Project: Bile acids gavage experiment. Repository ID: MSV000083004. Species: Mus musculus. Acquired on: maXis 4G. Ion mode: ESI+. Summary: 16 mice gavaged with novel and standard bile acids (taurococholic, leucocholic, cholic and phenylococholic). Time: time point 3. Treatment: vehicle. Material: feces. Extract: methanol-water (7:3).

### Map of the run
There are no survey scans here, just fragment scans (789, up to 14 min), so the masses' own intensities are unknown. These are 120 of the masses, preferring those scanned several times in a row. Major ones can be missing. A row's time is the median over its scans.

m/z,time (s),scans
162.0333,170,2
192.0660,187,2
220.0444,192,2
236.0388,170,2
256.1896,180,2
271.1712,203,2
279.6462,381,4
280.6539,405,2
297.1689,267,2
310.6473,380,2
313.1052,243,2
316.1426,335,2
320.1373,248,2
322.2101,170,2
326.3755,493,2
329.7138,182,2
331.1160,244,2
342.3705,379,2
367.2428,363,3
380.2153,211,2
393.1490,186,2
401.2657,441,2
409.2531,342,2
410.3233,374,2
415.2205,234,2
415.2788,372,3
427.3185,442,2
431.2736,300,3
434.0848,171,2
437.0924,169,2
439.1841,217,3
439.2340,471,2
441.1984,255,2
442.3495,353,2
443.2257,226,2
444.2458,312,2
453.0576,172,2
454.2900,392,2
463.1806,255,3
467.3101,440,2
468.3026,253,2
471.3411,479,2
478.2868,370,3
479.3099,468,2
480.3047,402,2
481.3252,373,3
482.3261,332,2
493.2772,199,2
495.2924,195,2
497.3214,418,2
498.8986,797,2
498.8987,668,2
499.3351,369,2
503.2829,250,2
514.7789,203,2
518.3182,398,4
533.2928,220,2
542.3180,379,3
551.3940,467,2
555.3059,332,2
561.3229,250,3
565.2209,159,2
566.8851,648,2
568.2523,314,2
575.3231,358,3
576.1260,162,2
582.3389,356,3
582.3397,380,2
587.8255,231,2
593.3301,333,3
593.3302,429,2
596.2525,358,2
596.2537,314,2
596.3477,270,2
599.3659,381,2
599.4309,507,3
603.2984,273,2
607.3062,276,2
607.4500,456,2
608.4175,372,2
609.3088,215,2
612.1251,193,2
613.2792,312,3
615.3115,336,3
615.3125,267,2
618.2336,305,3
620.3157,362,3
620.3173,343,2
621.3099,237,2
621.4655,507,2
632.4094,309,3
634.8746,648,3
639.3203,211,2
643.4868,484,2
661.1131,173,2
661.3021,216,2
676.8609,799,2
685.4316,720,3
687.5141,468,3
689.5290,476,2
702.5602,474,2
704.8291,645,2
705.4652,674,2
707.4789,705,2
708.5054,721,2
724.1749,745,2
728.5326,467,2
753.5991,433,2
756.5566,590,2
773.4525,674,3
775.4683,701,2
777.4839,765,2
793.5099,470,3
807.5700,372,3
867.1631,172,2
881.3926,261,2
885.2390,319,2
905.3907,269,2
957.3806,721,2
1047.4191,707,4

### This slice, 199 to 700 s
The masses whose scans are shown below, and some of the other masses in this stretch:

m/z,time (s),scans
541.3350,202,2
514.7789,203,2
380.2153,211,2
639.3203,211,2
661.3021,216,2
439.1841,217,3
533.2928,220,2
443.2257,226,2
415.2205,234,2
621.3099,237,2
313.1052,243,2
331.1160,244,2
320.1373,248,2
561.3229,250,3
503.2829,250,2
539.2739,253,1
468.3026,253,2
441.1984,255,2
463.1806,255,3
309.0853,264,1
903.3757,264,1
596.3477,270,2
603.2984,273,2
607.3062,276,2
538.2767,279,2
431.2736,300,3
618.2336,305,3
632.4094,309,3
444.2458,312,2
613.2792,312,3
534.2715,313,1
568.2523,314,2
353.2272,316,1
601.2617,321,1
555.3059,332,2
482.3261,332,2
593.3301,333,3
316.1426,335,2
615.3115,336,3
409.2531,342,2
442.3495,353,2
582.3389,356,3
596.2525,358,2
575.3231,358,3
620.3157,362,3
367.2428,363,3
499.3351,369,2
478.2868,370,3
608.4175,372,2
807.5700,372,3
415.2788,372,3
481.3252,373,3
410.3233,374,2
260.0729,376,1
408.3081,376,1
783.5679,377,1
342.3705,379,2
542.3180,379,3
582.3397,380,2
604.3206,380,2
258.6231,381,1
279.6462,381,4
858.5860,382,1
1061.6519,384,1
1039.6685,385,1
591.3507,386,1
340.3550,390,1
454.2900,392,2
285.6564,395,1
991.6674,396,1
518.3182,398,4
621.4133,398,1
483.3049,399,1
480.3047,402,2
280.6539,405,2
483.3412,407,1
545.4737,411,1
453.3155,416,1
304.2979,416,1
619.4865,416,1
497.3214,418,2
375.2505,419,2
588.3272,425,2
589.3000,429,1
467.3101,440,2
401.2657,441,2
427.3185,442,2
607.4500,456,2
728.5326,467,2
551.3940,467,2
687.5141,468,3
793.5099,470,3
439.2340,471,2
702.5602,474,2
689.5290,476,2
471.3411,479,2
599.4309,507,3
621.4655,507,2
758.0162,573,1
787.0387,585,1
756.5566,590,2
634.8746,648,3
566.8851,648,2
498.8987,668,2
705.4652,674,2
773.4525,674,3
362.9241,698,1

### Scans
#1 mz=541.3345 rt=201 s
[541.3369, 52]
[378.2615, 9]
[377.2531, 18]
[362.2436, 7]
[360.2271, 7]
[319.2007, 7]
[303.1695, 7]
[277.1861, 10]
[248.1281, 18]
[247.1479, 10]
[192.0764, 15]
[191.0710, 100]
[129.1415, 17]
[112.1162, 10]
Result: Likely formula C30H44N4O5 ([M+H]+, ion C30H45N4O5+).
Annotated peaks:
191.0710 C11H11O3+
247.1479 C19H19+
248.1281 C14H18NO3+
277.1861 C11H25N4O4+
303.1695 C17H23N2O3+
319.2007 C18H27N2O3+
360.2271 C20H30N3O3+
362.2436 C20H32N3O3+
377.2531 C20H33N4O3+
378.2615 C22H36NO4+
541.3369 precursor

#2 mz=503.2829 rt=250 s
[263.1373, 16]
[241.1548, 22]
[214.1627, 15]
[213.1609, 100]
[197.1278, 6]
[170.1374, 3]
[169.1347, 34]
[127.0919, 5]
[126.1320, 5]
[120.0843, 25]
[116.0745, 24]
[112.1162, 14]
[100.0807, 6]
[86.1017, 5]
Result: Ion formula C26H39N4O6+; adduct and structure open.
Annotated peaks:
169.1347 C9H17N2O+
197.1278 C10H17N2O2+
213.1609 C11H21N2O2+
241.1548 C12H21N2O3+

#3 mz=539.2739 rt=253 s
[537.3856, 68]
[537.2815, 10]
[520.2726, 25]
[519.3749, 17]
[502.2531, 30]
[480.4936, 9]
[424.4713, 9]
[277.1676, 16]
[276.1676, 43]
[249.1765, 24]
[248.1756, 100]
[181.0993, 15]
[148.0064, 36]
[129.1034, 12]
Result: Small ions: 129.1034 C6H13N2O+. No formula scored well. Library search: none.

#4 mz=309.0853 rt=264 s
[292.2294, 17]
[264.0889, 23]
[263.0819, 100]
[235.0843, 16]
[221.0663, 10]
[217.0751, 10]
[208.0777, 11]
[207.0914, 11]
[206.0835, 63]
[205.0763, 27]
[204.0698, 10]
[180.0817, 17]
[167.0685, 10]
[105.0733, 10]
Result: Likely formula C17H12N2O4 ([M+H]+, ion C17H13N2O4+).
Candidates for C17H12N2O4 [M+H]+, with the chance of each:
0.52 Flazin, O=C(O)c1cc2c([nH]c3ccccc32)c(-c2ccc(CO)o2)n1
0.03 O=C1c2ncccc2-c2[nH]c(=O)c3cc(CO)c(CO)cc3c21
0.45 none of these
Annotated peaks:
180.0817 C13H10N+
204.0698 C14H8N2+•
205.0763 C14H9N2+
206.0835 C14H10N2+•
207.0914 C14H11N2+
208.0777 C14H10NO+
217.0751 C15H9N2+
263.0819 C16H11N2O2+
264.0889 C16H12N2O2+•

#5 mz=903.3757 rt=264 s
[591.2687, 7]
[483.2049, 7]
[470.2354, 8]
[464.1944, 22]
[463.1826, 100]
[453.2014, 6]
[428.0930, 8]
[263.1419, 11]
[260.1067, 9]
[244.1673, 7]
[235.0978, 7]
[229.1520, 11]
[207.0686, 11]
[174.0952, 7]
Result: Ion formula C48H56N4NaO12+; adduct and structure open. This ion alone may not settle the call.
Annotated peaks:
207.0686 C14H9NO+•
229.1520 C9H22N2NaO3+

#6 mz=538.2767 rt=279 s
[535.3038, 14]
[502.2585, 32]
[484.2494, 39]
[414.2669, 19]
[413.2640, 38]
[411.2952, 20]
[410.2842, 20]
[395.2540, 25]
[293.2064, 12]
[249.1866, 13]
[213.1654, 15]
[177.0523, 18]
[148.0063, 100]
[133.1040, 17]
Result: [M+Na]+ of C26H45NO7S: Taurocholic acid, CC(CCC(=O)NCCS(=O)(=O)O)C1CCC2C3C(O)CC4CC(O)CCC4(C)C3CC(O)C12C, or an isomer much like it.
Candidates for C26H45NO7S [M+Na]+, with the chance of each:
0.46 Taurocholic acid, CC(CCC(=O)NCCS(=O)(=O)O)C1CCC2C3C(O)CC4CC(O)CCC4(C)C3CC(O)C12C
0.05 CC(CCC(=O)NCCS(=O)(=O)O)C1CCC2C3CC(O)C4CC(O)CCC4(C)C3CC(O)C12C
0.04 taurohyocholic acid, CC(CCC(=O)NCCS(=O)(=O)O)C1CCC2C3C(O)C(O)C4CC(O)CCC4(C)C3CCC12C
0.04 CC(CCC(=O)NCCS(=O)(=O)O)C1CCC2C3C(O)CC4CC(O)CCC4(C)C3C(O)CC12C
0.41 none of these
Annotated peaks:
133.1040 C7H17S+
148.0063 C4H6NO3S+
177.0523 C8H10NaO3+
213.1654 C16H21+
249.1866 C16H25O2+
411.2952 C24H43O3S+
413.2640 C24H38NaO4+

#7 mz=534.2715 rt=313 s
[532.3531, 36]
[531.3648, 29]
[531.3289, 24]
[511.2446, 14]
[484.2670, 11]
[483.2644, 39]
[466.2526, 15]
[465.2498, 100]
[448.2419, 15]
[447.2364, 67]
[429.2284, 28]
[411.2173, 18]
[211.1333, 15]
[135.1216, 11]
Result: No formula scored well. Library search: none.

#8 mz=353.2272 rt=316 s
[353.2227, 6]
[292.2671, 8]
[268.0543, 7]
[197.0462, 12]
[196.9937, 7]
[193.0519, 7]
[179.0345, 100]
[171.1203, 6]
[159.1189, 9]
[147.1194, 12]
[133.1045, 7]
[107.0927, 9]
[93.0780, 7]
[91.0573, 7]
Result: Tentative composition C18H34NaO5+. This scan alone may not settle the call.

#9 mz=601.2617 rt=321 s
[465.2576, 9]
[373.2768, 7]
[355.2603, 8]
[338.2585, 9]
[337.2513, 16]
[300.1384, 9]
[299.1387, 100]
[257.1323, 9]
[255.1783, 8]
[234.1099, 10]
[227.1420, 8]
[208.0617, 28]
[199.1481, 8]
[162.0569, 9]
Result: No formula scored well. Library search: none.

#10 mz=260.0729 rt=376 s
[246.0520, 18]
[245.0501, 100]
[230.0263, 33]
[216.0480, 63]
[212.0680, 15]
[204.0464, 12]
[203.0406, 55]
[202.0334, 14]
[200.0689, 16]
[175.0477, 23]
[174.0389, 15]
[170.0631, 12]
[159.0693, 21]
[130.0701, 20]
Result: Likely formula C14H13NO2S ([M+H]+, ion C14H14NO2S+).
Annotated peaks:
159.0693 C10H9NO+•
202.0334 C11H8NOS+
203.0406 C11H9NOS+•
216.0480 C12H10NOS+
230.0263 C12H8NO2S+
245.0501 C13H11NO2S+•

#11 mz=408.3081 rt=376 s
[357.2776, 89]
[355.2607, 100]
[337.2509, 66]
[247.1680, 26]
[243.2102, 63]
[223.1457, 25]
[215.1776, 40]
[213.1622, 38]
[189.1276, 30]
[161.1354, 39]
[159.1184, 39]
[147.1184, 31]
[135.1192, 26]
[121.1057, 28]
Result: Ion formula C24H42NO4+; adduct and structure open. This scan alone may not settle the call.

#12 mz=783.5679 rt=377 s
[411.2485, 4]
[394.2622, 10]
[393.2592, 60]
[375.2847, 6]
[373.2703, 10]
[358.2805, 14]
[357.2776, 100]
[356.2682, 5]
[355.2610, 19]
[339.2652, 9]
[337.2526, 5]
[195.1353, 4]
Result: Tentative composition C48H77O8+. The selected precursor is its M+2 isotope peak.

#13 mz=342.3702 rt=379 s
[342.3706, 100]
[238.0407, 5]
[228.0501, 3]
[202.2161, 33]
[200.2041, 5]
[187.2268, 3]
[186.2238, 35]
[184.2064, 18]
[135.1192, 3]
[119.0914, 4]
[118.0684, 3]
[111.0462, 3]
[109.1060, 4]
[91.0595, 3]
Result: Tentative composition C22H48NO+. This scan alone may not settle the call.

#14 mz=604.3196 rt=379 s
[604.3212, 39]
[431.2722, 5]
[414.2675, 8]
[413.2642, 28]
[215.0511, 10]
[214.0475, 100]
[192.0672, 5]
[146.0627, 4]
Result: Tentative composition C34H47NNaO7+.
Candidates for C34H47NO7 [M+Na]+, with the chance of each:
0.23 CC(CCC(=O)O)C1CCC2C3C(O)CC4CC(OC(=O)CC5C(=O)Nc6ccccc65)CCC4(C)C3CC(O)C12C (in silico)
0.77 none of these
Annotated peaks:
192.0672 C10H10NO3+
214.0475 C10H9NNaO3+
413.2642 C24H38NaO4+
604.3212 precursor

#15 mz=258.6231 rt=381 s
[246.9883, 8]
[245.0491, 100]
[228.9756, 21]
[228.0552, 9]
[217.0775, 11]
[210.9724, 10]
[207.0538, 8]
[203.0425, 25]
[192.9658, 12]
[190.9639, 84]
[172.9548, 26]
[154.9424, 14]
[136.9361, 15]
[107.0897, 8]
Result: Reads as inorganic or metal-containing ion. This scan alone may not settle the call.

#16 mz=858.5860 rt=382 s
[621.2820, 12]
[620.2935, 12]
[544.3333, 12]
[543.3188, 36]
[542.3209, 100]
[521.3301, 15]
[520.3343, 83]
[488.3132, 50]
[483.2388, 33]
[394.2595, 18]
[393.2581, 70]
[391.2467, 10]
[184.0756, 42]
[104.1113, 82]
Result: Tentative composition C46H85NO11P+. This scan alone may not settle the call.
Annotated peaks:
184.0756 C12H10NO+
391.2467 C23H35O5+
488.3132 C25H47NO6P+
520.3343 C30H49O5P+•

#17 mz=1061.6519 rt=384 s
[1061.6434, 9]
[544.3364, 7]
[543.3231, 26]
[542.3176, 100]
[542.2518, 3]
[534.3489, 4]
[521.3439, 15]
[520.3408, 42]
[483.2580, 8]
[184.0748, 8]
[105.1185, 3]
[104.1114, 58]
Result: Tentative composition C52H100N2NaO14P2+. Much of the strong signal is not assigned to this ion.

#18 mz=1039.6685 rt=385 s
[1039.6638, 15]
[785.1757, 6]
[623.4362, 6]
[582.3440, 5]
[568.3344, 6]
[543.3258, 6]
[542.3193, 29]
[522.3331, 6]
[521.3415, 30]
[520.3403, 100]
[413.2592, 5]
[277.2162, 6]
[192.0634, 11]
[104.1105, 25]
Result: Tentative composition C52H101N2O14P2+. This scan alone may not settle the call. Much of the strong signal is not assigned to this ion.

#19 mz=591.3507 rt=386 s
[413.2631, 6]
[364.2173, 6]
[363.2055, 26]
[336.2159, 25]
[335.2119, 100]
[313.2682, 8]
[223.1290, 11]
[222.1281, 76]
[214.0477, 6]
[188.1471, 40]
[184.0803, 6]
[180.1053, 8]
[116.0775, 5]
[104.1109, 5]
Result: Tentative composition C34H47N4O5+.
Annotated peaks:
214.0477 C7H8N3O5+
222.1281 C16H16N+
335.2119 C22H27N2O+

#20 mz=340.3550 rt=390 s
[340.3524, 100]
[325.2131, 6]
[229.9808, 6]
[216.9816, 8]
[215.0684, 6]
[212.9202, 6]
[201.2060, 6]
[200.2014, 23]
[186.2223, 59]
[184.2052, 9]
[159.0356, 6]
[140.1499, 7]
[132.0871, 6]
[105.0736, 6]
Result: Ranked ion formulas (unconfirmed): C22H46NO+ 0.57. If right, neutral C22H45NO, [M+H]+. Under C22H46NO+: fragments: 200.2014 C12H26NO+, 186.2223 C12H28N+, 184.2052 C12H26N+. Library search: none.

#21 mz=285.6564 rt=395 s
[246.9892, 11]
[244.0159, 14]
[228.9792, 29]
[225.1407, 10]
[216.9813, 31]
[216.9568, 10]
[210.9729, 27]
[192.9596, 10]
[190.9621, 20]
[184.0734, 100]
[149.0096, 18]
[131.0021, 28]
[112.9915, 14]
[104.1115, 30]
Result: Reads as inorganic or metal-containing ion. This scan alone may not settle the call.

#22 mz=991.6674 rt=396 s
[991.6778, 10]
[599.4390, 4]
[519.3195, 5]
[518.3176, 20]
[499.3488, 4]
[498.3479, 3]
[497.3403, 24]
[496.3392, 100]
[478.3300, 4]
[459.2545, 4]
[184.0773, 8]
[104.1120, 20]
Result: Tentative composition C48H101N2O14P2+. Class: Glycerophospholipids.
Annotated peaks:
184.0773 C12H10NO+
991.6778 precursor

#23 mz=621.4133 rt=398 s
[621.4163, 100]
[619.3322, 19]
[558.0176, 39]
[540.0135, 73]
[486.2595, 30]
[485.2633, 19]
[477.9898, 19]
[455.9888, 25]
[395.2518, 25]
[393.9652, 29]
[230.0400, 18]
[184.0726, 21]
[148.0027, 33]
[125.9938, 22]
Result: Tentative composition C30H62NaO11+. This ion alone may not settle the call. Much of the strong signal is not assigned to this ion.

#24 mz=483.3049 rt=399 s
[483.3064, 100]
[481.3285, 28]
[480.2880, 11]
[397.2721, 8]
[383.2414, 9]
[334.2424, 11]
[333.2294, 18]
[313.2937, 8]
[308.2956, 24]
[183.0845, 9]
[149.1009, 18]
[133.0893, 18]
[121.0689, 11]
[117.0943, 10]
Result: Tentative composition C28H44NaO5+. This ion alone may not settle the call. Much of the strong signal is not assigned to this ion.

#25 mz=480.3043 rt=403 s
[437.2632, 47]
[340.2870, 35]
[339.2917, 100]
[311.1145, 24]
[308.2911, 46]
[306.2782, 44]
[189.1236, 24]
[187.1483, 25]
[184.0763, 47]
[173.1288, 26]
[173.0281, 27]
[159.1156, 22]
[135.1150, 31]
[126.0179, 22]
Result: Tentative composition C23H47NO7P+.

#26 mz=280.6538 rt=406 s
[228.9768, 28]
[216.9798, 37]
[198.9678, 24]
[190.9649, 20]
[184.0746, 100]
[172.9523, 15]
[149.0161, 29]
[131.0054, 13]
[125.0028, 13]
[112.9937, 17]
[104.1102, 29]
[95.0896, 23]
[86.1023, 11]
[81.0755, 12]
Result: Reads as inorganic or metal-containing ion. This scan alone may not settle the call.

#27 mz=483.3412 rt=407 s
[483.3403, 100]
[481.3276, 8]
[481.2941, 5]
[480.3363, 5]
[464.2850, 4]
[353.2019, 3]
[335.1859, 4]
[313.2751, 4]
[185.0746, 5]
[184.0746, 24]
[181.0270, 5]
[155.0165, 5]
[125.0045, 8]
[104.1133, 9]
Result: No formula scored well. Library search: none.

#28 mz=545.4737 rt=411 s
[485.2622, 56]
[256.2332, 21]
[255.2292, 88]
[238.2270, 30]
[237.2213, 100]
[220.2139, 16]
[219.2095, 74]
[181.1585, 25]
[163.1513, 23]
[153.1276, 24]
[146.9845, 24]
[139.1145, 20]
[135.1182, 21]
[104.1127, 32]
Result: Small ions: 135.1182 C10H15+. No formula scored well. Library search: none.

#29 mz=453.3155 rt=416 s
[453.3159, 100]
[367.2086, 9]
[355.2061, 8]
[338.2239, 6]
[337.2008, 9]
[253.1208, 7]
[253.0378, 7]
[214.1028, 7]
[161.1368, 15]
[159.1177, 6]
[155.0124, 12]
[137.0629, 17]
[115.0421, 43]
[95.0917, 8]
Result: Tentative composition C24H46NaO6+. This scan alone may not settle the call.

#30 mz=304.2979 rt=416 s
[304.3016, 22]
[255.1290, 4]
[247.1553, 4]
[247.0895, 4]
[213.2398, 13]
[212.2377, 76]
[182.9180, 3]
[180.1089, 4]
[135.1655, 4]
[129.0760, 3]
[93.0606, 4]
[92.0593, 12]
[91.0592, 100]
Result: Ion formula C21H38N+; adduct and structure open. This scan alone may not settle the call. Much of the strong signal is not assigned to this ion.

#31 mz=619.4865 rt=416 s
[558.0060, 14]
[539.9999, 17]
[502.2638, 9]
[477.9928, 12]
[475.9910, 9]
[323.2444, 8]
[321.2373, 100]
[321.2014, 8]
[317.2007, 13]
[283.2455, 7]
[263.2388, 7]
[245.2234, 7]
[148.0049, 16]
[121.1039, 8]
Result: Tentative composition C36H68NaO6+. This scan alone may not settle the call.

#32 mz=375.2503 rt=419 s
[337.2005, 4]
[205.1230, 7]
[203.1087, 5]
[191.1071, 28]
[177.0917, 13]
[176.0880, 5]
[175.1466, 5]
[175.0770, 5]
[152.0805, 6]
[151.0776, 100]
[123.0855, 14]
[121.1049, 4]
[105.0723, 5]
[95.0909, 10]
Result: Tentative composition C23H35O4+. This scan alone may not settle the call. Much of the strong signal is not assigned to this ion.

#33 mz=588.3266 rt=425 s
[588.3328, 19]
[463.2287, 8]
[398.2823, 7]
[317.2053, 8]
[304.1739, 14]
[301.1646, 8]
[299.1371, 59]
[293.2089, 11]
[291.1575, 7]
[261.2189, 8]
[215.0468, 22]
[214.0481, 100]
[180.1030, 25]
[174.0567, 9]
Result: Likely formula C34H47NO6 ([M+Na]+, ion C34H47NNaO6+). This ion alone may not settle the call.
Annotated peaks:
180.1030 C10H14NO2+
214.0481 C10H9NNaO3+
215.0468 C14H8NaO+
261.2189 C16H30NaO+
293.2089 C16H30NaO3+
299.1371 C14H21NO6+•
588.3328 precursor

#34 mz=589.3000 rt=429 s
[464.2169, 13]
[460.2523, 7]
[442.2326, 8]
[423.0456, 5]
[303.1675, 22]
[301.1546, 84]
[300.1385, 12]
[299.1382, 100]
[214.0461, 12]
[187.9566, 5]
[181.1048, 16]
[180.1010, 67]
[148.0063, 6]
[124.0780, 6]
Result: Tentatively C=CC1=C(C)C(Cc2[nH]c(Cc3[nH]c(C=C4NC(=O)C(C)=C4CC)c(C)c3CCC(=O)O)c(CCC(=O)O)c2C)NC1=O or a related isomer (C33H40N4O6, [M+H]+). Class: Tetrapyrroles and derivatives.
Annotated peaks:
214.0461 C7H8N3O5+
299.1382 C17H19N2O3+
301.1546 C17H21N2O3+
303.1675 C12H23N4O5+
442.2326 C24H32N3O5+
464.2169 C26H30N3O5+

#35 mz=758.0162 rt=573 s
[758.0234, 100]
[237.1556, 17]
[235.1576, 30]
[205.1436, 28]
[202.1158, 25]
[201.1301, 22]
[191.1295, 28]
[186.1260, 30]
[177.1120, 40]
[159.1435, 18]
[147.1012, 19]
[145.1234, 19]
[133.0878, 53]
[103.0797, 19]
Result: Small ions: 145.1234 C8H17O2+. No formula scored well. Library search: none.

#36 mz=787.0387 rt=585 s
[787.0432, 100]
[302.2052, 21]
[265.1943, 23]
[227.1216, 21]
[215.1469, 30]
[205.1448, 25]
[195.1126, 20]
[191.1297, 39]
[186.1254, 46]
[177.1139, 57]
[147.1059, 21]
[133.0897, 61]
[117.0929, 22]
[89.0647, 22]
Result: No formula scored well. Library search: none.

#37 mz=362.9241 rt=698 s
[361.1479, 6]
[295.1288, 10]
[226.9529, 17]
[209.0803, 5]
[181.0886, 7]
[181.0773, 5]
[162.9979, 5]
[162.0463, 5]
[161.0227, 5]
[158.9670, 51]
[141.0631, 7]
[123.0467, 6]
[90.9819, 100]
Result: Reads as salt cluster ion. This scan alone may not settle the call.

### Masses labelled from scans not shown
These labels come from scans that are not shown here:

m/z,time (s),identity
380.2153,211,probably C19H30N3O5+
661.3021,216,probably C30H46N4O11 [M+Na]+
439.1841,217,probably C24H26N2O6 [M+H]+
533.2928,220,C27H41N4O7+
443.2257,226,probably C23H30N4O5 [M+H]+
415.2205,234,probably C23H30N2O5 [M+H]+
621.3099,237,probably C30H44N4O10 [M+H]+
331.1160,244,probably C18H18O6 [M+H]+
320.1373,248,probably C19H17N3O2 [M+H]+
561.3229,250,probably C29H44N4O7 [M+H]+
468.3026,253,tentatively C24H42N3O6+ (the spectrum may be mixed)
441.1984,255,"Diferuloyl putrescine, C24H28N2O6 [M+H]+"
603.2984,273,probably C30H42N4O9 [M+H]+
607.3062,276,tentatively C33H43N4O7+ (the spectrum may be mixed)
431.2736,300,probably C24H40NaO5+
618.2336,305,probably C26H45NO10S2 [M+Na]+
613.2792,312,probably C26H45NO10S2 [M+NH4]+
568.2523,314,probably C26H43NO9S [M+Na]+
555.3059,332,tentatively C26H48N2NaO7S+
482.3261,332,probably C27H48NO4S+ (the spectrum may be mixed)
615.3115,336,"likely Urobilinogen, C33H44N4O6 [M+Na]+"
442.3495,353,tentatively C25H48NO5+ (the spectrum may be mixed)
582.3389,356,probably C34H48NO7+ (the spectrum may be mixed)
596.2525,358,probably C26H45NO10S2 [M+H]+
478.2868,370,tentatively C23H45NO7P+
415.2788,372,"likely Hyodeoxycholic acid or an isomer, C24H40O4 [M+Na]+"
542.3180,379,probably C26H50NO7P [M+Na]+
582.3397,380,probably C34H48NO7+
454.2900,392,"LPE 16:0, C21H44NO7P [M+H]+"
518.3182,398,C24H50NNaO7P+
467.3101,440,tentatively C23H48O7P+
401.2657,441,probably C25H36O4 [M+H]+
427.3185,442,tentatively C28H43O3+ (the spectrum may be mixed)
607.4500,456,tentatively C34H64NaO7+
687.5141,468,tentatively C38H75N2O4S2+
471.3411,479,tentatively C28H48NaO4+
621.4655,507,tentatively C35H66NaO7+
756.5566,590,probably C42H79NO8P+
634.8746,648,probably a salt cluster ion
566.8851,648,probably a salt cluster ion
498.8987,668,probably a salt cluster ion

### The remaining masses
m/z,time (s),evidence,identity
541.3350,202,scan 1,probably C30H44N4O5 [M+H]+
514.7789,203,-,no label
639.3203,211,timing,probably [M+H]+ of the molecule that gives 661.3021 (C30H46N4O11)
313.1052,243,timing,probably [M+H-H2O]+ of the molecule that gives 331.1160 (C18H18O6)
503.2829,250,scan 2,C26H39N4O6+
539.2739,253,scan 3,no label
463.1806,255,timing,probably [M+Na]+ of the molecule that gives 441.1984 (Diferuloyl putrescine)
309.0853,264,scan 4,probably C17H12N2O4 [M+H]+
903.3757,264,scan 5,probably C48H56N4NaO12+
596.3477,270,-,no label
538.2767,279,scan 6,"Taurocholic acid or an isomer, C26H45NO7S [M+Na]+"
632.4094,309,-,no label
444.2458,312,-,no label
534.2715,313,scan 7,no label
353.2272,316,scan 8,tentatively C18H34NaO5+
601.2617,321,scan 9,no label
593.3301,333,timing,probably [M+H]+ of the molecule that gives 615.3115 (likely Urobilinogen)
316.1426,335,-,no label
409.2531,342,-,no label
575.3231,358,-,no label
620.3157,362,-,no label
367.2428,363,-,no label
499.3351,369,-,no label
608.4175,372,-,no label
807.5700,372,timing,probably [2M+Na]+ of the molecule that gives 415.2788 (likely Hyodeoxycholic acid or an isomer)
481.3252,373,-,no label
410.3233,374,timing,probably [M+NH4]+ of the molecule that gives 415.2788 (likely Hyodeoxycholic acid or an isomer)
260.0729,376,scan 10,probably C14H13NO2S [M+H]+
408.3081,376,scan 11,probably C24H42NO4+
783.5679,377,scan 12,perhaps an isotope peak of C48H77O8+
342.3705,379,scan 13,tentatively C22H48NO+
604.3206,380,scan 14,tentatively C34H47NNaO7+
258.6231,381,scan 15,probably an inorganic or metal-containing ion
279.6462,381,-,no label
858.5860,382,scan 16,tentatively C46H85NO11P+
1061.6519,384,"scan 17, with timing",probably [2M+Na]+ of the molecule that gives 542.3180 (C26H50NO7P)
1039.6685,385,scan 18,tentatively C52H101N2O14P2+ (the spectrum may be mixed)
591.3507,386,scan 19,tentatively C34H47N4O5+
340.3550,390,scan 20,no label
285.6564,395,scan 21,probably an inorganic or metal-containing ion
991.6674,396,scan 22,tentatively C48H101N2O14P2+
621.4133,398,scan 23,tentatively C30H62NaO11+ (the spectrum may be mixed)
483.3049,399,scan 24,tentatively C28H44NaO5+ (the spectrum may be mixed)
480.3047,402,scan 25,tentatively C23H47NO7P+
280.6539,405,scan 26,probably an inorganic or metal-containing ion
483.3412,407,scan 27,no label
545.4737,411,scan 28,no label
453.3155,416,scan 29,tentatively C24H46NaO6+
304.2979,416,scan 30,probably C21H38N+ (the spectrum may be mixed)
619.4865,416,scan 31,tentatively C36H68NaO6+
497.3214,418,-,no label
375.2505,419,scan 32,tentatively C23H35O4+ (the spectrum may be mixed)
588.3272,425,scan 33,probably C34H47NO6 [M+Na]+
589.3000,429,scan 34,"tentatively C=CC1=C(C)C(Cc2[nH]c(Cc3[nH]c(C=C4NC(=O)C(C)=C4CC)c(C)c3CCC(=O)O)c(CCC(=O)O)c2C)NC1=O or an isomer, C33H40N4O6 [M+H]+"
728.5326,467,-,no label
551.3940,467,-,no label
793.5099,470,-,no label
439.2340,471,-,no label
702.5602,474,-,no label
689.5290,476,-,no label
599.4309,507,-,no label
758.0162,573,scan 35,no label
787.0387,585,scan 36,no label
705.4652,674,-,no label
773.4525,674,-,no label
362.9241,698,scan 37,probably a salt cluster ion

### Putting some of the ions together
- At 216 s, 2 masses probably come from one molecule, C30H46N4O11: 661.3021 [M+Na]+ and 639.3203 [M+H]+.
- At 244 s, 2 masses probably come from one molecule, C18H18O6: 331.1160 [M+H]+ and 313.1052 [M+H-H2O]+.
- At 255 s, 2 masses probably come from one molecule, Diferuloyl putrescine (C24H28N2O6): 441.1984 [M+H]+ and 463.1806 [M+Na]+.
- At 336 s, 2 masses probably come from one molecule, likely Urobilinogen (C33H44N4O6): 615.3115 [M+Na]+ and 593.3301 [M+H]+.
- At 372 s, 3 masses probably come from one molecule, likely Hyodeoxycholic acid or an isomer (C24H40O4): 415.2788 [M+Na]+, 410.3233 [M+NH4]+ and 807.5700 [2M+Na]+.
- At 379 s, 2 masses probably come from one molecule, C26H50NO7P: 542.3180 [M+Na]+ and 1061.6519 [2M+Na]+.